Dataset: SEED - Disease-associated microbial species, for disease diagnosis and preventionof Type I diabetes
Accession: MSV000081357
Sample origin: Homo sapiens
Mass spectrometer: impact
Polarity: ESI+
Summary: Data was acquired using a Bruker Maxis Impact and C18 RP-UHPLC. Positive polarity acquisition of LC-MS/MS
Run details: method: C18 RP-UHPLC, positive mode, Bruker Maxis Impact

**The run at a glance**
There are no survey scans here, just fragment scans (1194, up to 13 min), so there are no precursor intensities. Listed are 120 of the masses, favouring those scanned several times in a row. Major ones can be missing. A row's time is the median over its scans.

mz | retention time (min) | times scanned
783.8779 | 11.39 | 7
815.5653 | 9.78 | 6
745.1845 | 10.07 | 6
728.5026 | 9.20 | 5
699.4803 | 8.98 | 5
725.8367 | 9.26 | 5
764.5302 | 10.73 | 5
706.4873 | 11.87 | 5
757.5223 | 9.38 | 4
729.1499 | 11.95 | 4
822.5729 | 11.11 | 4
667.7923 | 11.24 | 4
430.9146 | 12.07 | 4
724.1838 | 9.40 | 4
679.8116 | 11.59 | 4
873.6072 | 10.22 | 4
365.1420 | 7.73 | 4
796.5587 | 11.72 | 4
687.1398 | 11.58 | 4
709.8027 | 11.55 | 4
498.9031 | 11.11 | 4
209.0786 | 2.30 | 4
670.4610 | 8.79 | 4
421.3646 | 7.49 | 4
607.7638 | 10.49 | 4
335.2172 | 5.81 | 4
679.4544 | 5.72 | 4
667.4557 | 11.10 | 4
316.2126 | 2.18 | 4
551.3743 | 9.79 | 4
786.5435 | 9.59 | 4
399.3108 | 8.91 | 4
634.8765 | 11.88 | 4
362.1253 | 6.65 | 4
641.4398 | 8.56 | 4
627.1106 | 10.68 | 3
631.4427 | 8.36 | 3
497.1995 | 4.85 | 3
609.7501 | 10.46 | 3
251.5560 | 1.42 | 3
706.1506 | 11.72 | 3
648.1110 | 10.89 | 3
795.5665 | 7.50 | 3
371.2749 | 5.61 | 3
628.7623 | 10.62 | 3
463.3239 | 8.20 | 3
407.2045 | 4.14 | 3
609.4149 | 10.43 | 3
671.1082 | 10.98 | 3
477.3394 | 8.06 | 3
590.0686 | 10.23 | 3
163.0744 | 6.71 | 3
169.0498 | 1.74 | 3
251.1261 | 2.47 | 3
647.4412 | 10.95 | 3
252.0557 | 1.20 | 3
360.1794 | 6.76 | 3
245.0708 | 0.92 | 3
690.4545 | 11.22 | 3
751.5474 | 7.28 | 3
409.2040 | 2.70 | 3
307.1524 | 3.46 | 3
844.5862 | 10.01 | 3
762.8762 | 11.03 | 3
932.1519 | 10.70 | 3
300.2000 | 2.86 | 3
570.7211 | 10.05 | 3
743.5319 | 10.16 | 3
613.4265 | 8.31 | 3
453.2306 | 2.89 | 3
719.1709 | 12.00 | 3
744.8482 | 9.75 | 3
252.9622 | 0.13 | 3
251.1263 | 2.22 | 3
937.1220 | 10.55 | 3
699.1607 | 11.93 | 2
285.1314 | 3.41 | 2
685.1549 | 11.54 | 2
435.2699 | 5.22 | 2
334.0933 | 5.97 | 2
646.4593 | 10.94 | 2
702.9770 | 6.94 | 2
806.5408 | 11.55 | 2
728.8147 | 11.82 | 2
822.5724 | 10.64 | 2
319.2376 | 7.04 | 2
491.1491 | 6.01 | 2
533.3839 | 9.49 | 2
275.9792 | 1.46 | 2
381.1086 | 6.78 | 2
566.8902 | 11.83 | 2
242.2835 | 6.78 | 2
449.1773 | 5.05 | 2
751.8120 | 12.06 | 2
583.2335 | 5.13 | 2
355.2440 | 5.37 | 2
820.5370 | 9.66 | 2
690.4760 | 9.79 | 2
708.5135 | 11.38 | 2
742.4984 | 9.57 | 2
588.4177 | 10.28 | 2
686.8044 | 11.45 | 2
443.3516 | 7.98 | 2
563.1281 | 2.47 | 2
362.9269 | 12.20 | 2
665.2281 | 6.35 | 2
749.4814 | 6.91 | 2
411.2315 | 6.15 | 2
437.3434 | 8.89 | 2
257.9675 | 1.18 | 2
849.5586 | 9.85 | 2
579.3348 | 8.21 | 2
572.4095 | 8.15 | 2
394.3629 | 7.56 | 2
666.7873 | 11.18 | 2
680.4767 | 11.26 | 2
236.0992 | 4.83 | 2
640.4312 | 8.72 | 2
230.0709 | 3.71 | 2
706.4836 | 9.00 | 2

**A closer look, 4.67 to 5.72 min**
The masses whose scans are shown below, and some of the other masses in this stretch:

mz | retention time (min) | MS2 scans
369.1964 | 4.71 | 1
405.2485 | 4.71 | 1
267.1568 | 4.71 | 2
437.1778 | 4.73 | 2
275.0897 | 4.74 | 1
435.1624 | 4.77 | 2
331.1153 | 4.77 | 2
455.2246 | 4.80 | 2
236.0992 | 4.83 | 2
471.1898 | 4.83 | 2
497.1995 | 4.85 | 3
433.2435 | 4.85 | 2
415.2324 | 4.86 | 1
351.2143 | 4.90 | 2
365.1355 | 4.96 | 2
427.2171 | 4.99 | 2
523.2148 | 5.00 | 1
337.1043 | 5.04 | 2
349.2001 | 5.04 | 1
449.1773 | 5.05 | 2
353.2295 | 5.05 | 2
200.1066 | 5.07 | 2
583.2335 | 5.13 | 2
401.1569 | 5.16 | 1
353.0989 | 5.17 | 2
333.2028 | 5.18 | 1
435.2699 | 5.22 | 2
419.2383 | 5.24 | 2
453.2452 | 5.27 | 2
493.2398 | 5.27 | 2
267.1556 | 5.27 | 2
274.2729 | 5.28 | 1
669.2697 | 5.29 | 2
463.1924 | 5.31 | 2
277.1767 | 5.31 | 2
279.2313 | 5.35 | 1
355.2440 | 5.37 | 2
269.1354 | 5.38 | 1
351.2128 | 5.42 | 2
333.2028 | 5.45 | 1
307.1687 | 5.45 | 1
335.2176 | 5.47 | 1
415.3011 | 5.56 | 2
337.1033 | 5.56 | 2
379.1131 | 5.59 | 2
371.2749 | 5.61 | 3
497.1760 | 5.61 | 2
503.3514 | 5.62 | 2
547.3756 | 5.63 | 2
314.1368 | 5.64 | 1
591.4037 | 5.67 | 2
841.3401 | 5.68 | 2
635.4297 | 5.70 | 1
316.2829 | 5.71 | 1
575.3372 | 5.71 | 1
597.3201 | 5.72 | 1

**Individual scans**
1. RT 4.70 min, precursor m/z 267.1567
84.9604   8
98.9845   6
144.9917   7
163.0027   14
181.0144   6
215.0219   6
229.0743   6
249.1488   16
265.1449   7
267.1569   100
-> Likely formula C13H24O4 ([M+Na]+, ion C13H24NaO4+).

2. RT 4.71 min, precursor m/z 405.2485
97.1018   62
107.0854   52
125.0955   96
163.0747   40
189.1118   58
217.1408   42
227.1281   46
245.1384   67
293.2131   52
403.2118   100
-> The ion is C20H37O8+.
Peak assignments: 97.1018 = C7H13+ | 107.0854 = C8H11+ | 125.0955 = C8H13O+ | 163.0747 = C10H11O2+ | 189.1118 = C9H17O4+ | 227.1281 = C12H19O4+ | 245.1384 = C12H21O5+ | 293.2131 = C18H29O3+

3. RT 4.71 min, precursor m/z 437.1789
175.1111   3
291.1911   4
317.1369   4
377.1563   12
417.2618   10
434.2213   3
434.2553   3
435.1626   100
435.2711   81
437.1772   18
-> Best ion formula, uncertain: C20H30NaO9+. A better scan would help confirm this.

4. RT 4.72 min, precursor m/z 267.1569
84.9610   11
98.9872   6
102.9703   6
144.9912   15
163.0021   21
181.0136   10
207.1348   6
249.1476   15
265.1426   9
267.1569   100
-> Likely formula C13H24O4 ([M+Na]+, ion C13H24NaO4+).

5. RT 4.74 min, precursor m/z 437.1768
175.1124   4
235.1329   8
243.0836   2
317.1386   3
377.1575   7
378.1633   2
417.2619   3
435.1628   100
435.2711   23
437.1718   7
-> Likely formula C20H30O9 ([M+Na]+, ion C20H30NaO9+).

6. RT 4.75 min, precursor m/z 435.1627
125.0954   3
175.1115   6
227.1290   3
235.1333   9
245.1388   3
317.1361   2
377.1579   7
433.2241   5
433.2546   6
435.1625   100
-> Not annotated.

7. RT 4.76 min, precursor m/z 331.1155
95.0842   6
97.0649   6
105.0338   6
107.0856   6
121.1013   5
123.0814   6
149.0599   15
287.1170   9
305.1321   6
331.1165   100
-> Best ion formula, uncertain: C18H19O6+. A better scan would help confirm this.
Peak assignments: 95.0842 = C7H11+ | 97.0649 = C6H9O+ | 105.0338 = C7H5O+ | 107.0856 = C8H11+ | 121.1013 = C9H13+ | 123.0814 = C8H11O+ | 149.0599 = C9H9O2+ | 331.1165 = precursor

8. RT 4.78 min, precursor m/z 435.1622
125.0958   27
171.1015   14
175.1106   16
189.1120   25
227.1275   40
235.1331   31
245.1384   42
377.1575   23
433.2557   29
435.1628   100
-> Formula candidates: C17H27N2O11+, score 0.12.

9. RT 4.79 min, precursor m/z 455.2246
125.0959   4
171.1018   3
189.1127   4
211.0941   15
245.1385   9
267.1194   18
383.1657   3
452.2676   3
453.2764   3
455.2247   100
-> Best ion formula, uncertain: C21H36NaO9+.
Peak assignments: 125.0959 = C8H13O+ | 171.1018 = C9H15O3+ | 189.1127 = C9H17O4+ | 211.0941 = C9H16NaO4+ | 267.1194 = C12H20NaO5+ | 383.1657 = C17H28NaO8+ (C4H8O lost) | 455.2247 = precursor

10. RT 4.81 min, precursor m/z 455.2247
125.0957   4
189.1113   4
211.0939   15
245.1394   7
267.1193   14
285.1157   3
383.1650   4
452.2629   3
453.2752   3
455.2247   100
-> Best ion formula, uncertain: C21H36NaO9+.
Peak assignments: 189.1113 = C9H17O4+ | 211.0939 = C9H16NaO4+ | 245.1394 = C12H21O5+ | 267.1193 = C12H20NaO5+ | 285.1157 = C10H21O9+ | 383.1650 = C17H28NaO8+ (C4H8O lost) | 455.2247 = precursor

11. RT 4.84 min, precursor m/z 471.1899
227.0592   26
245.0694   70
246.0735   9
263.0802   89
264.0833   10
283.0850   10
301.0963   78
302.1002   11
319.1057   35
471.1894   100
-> Formula candidates: C21H32N2O8P+, score 0.11; C28H27N2O5+, score 0.09.

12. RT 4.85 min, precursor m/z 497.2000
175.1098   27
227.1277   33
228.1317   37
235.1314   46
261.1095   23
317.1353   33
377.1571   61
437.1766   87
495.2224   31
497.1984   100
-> Likely formula C22H34O11 ([M+Na]+, ion C22H34NaO11+). A better scan would help confirm this.
Peak assignments: 175.1098 = C10H16NaO+ | 317.1353 = C16H22NaO5+ | 437.1766 = C20H30NaO9+ (C2H4O2 lost) | 497.1984 = precursor

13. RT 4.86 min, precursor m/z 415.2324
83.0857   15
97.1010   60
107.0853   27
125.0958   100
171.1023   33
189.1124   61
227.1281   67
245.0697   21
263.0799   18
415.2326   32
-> The ion is C21H35O8+.
Peak assignments: 83.0857 = C6H11+ | 97.1010 = C7H13+ | 107.0853 = C8H11+ | 125.0958 = C8H13O+ | 171.1023 = C9H15O3+ | 189.1124 = C9H17O4+ | 227.1281 = C12H19O4+ | 415.2326 = precursor

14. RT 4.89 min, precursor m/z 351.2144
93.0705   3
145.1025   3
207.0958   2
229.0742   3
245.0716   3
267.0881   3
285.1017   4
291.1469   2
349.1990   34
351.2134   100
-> The ion is C18H32NaO5+. Another ion of the same compound would help confirm this.

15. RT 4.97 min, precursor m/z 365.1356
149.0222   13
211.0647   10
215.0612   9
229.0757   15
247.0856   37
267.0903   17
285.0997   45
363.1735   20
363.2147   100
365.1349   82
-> Best ion formula, uncertain: C20H22NaO5+. Another ion of the same compound would help confirm this.

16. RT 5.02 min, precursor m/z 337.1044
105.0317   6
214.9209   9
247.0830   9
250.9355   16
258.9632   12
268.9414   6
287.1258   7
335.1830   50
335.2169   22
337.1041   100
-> Best ion formula, uncertain: C18H18NaO5+. Another ion of the same compound would help confirm this.

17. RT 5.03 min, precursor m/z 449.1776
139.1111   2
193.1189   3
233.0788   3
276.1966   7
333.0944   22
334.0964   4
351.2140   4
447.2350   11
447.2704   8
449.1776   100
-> Best ion formula, uncertain: C21H30NaO9+.

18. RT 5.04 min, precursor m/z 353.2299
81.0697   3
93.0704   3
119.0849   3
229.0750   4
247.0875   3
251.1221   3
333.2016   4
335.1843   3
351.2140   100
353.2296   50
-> Formula candidates: C18H34NaO5+, score 0.37; C15H33N2O7+, score 0.15.

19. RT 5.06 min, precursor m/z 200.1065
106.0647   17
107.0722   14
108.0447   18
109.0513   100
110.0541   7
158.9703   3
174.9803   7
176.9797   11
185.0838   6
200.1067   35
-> Tentatively 3-(4-methylanilino)phenol, Cc1ccc(Nc2cccc(O)c2)cc1 or a related isomer (C13H13NO, [M+H]+).
Peak assignments: 106.0647 = C7H8N+ (C6H6O lost) | 108.0447 = C6H6NO+ (C7H8 lost) | 200.1067 = precursor

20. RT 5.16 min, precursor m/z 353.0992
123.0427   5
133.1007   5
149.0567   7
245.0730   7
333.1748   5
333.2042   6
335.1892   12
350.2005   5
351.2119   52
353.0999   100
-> The ion is C18H18NaO6+. Another ion of the same compound would help confirm this.

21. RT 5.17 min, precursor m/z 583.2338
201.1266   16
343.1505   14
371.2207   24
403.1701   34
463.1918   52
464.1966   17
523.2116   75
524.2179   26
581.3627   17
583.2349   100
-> Best ion formula, uncertain: C26H40NaO13+.
Peak assignments: 343.1505 = C18H24NaO5+ | 403.1701 = C20H28NaO7+ | 523.2116 = C24H36NaO11+ (C2H4O2 lost) | 583.2349 = precursor

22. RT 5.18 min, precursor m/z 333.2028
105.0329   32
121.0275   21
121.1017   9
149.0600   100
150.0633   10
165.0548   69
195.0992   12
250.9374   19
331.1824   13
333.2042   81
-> Best ion formula, uncertain: C20H29O4+. A better scan would help confirm this.
Peak assignments: 105.0329 = C7H5O+ | 121.0275 = C7H5O2+ | 121.1017 = C9H13+ | 149.0600 = C9H9O2+ | 165.0548 = C9H9O3+ | 333.2042 = precursor

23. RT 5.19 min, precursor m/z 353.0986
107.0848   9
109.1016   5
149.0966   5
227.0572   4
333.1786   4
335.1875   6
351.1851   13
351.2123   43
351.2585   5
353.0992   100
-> Best ion formula, uncertain: C18H18NaO6+. Another ion of the same compound would help confirm this.

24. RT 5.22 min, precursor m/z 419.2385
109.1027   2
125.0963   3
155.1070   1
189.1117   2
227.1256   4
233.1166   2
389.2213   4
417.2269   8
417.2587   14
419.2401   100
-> Small ions: 109.1027 C8H13+.

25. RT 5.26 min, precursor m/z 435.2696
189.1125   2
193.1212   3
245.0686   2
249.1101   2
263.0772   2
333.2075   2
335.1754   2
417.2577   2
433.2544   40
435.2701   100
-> Formula candidates: C20H39N2O8+, score 0.58. The first would be C20H38N2O8 as [M+H]+. Under C20H39N2O8+: fragment formulas: 417.2577 C20H37N2O7+, 263.0772 C10H15O8+, 249.1101 C9H17N2O6+, 193.1212 C12H17O2+, 189.1125 C9H17O4+.

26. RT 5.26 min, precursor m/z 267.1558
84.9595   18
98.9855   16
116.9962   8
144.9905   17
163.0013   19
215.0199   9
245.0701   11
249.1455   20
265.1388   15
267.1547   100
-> Likely formula C13H24O4 ([M+Na]+, ion C13H24NaO4+).

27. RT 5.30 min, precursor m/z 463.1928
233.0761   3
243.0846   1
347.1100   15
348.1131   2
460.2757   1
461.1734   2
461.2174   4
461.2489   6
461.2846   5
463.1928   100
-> Best ion formula, uncertain: C22H32NaO9+. A better scan would help confirm this.

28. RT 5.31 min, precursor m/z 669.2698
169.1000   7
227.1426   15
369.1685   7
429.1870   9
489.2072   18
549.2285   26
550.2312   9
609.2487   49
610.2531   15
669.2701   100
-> Best ion formula, uncertain: C30H46NaO15+. A better scan would help confirm this.
Peak assignments: 369.1685 = C20H26NaO5+ | 429.1870 = C22H30NaO7+ | 489.2072 = C24H34NaO9+ | 609.2487 = C28H42NaO13+ (C2H4O2 lost) | 669.2701 = precursor

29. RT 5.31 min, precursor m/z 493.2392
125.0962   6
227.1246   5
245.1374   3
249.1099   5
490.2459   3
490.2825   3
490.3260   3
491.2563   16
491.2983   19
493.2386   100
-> Best ion formula, uncertain: C24H38NaO9+. A better scan would help confirm this.

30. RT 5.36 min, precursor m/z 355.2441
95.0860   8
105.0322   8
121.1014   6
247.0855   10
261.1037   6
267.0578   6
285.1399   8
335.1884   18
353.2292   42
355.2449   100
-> Best ion formula, uncertain: C20H35O5+. A better scan would help confirm this.

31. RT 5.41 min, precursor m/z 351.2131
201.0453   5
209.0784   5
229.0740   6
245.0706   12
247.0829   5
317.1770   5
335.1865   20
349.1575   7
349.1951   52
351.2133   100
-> Best ion formula, uncertain: C20H31O5+. A better scan would help confirm this.

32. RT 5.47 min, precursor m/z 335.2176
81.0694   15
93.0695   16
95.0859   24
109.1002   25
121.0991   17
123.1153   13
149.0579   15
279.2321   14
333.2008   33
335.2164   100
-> Best ion formula, uncertain: C18H32NaO4+. Another ion of the same compound would help confirm this.
Peak assignments: 95.0859 = C7H11+ | 149.0579 = C7H10NaO2+ | 335.2164 = precursor

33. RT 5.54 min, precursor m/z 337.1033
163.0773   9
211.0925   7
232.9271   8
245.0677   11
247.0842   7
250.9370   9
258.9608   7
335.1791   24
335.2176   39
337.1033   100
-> Best ion formula, uncertain: C18H18NaO5+. Another ion of the same compound would help confirm this.

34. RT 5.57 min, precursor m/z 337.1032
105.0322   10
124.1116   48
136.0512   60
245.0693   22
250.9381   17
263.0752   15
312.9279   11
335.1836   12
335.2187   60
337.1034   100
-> Best ion formula, uncertain: C18H18NaO5+. Another ion of the same compound would help confirm this.

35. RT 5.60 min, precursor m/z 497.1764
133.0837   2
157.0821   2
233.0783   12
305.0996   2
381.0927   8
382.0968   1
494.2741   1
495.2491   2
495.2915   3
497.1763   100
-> Likely formula C25H30O9 ([M+Na]+, ion C25H30NaO9+). A better scan would help confirm this.
Peak assignments: 157.0821 = C6H14NaO3+ | 381.0927 = C19H18NaO7+ | 497.1763 = precursor

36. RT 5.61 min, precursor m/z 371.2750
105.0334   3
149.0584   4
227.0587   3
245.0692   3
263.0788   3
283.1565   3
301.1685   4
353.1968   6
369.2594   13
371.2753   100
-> Unassigned.

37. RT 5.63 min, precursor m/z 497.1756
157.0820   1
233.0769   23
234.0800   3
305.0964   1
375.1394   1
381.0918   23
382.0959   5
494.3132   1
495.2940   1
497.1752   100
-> Likely formula C25H30O9 ([M+Na]+, ion C25H30NaO9+). Class: Benzene and substituted derivatives.
Peak assignments: 157.0820 = C6H14NaO3+ | 233.0769 = C11H14NaO4+ | 305.0964 = C14H18NaO6+ | 381.0918 = C19H18NaO7+ | 497.1752 = precursor

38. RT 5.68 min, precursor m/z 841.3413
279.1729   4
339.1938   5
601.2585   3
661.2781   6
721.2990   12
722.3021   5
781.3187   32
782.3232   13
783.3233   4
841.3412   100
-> Precursor loses C2H4O2 to 781.3187, C6H12O6 to 661.2781.

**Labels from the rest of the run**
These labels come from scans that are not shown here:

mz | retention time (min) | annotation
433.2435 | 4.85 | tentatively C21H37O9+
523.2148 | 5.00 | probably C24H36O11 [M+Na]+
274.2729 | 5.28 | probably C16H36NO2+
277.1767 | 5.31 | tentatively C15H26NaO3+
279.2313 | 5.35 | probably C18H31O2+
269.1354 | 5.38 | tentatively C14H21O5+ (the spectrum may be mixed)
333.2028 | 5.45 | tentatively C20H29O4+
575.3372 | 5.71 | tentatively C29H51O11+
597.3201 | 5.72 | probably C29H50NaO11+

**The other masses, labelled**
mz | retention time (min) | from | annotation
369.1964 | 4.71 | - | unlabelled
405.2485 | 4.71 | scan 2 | C20H37O8+
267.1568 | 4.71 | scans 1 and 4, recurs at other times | probably C13H24O4 [M+Na]+ (perhaps background, or a peak's tail)
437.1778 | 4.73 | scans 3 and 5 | probably C20H30O9 [M+Na]+
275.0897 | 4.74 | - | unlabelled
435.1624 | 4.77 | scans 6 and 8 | unlabelled
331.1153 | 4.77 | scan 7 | tentatively C18H19O6+
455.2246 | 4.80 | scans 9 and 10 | tentatively C21H36NaO9+
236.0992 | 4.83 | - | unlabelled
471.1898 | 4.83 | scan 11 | unlabelled
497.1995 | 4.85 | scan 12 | probably C22H34O11 [M+Na]+
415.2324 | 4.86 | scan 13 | C21H35O8+
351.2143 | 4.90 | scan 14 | probably C18H32NaO5+
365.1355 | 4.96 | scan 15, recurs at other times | tentatively C20H22NaO5+ (perhaps background, or a peak's tail)
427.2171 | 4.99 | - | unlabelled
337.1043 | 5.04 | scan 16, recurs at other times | tentatively C18H18NaO5+ (perhaps background, or a peak's tail)
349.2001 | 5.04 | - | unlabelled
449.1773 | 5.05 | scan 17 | tentatively C21H30NaO9+
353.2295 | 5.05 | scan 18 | unlabelled
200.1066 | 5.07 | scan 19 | tentatively 3-(4-methylanilino)phenol or an isomer, C13H13NO [M+H]+
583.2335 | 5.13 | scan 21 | tentatively C26H40NaO13+
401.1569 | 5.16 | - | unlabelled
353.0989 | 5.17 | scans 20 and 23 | probably C18H18NaO6+
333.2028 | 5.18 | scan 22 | tentatively C20H29O4+
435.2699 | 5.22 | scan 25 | unlabelled
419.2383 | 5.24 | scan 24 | unlabelled
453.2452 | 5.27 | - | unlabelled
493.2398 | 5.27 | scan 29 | tentatively C24H38NaO9+
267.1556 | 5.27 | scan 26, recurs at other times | probably C13H24O4 [M+Na]+ (perhaps background, or a peak's tail)
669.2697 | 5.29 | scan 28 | tentatively C30H46NaO15+
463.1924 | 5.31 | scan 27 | tentatively C22H32NaO9+
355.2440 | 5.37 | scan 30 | tentatively C20H35O5+
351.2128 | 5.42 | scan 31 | tentatively C20H31O5+
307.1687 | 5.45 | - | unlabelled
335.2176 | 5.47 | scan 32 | tentatively C18H32NaO4+
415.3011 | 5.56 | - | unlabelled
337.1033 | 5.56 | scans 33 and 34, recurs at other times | tentatively C18H18NaO5+ (perhaps background, or a peak's tail)
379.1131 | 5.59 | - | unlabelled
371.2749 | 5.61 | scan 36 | unlabelled
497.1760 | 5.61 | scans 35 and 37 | probably C25H30O9 [M+Na]+
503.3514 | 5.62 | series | probably a PEG-type polymer or detergent, in a series with steps of C2H4O
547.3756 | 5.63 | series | probably a PEG-type polymer or detergent, in a series with steps of C2H4O
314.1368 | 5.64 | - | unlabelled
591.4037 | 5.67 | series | probably a PEG-type polymer or detergent, in a series with steps of C2H4O
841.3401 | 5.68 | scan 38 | unlabelled
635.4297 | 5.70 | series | probably a PEG-type polymer or detergent, in a series with steps of C2H4O
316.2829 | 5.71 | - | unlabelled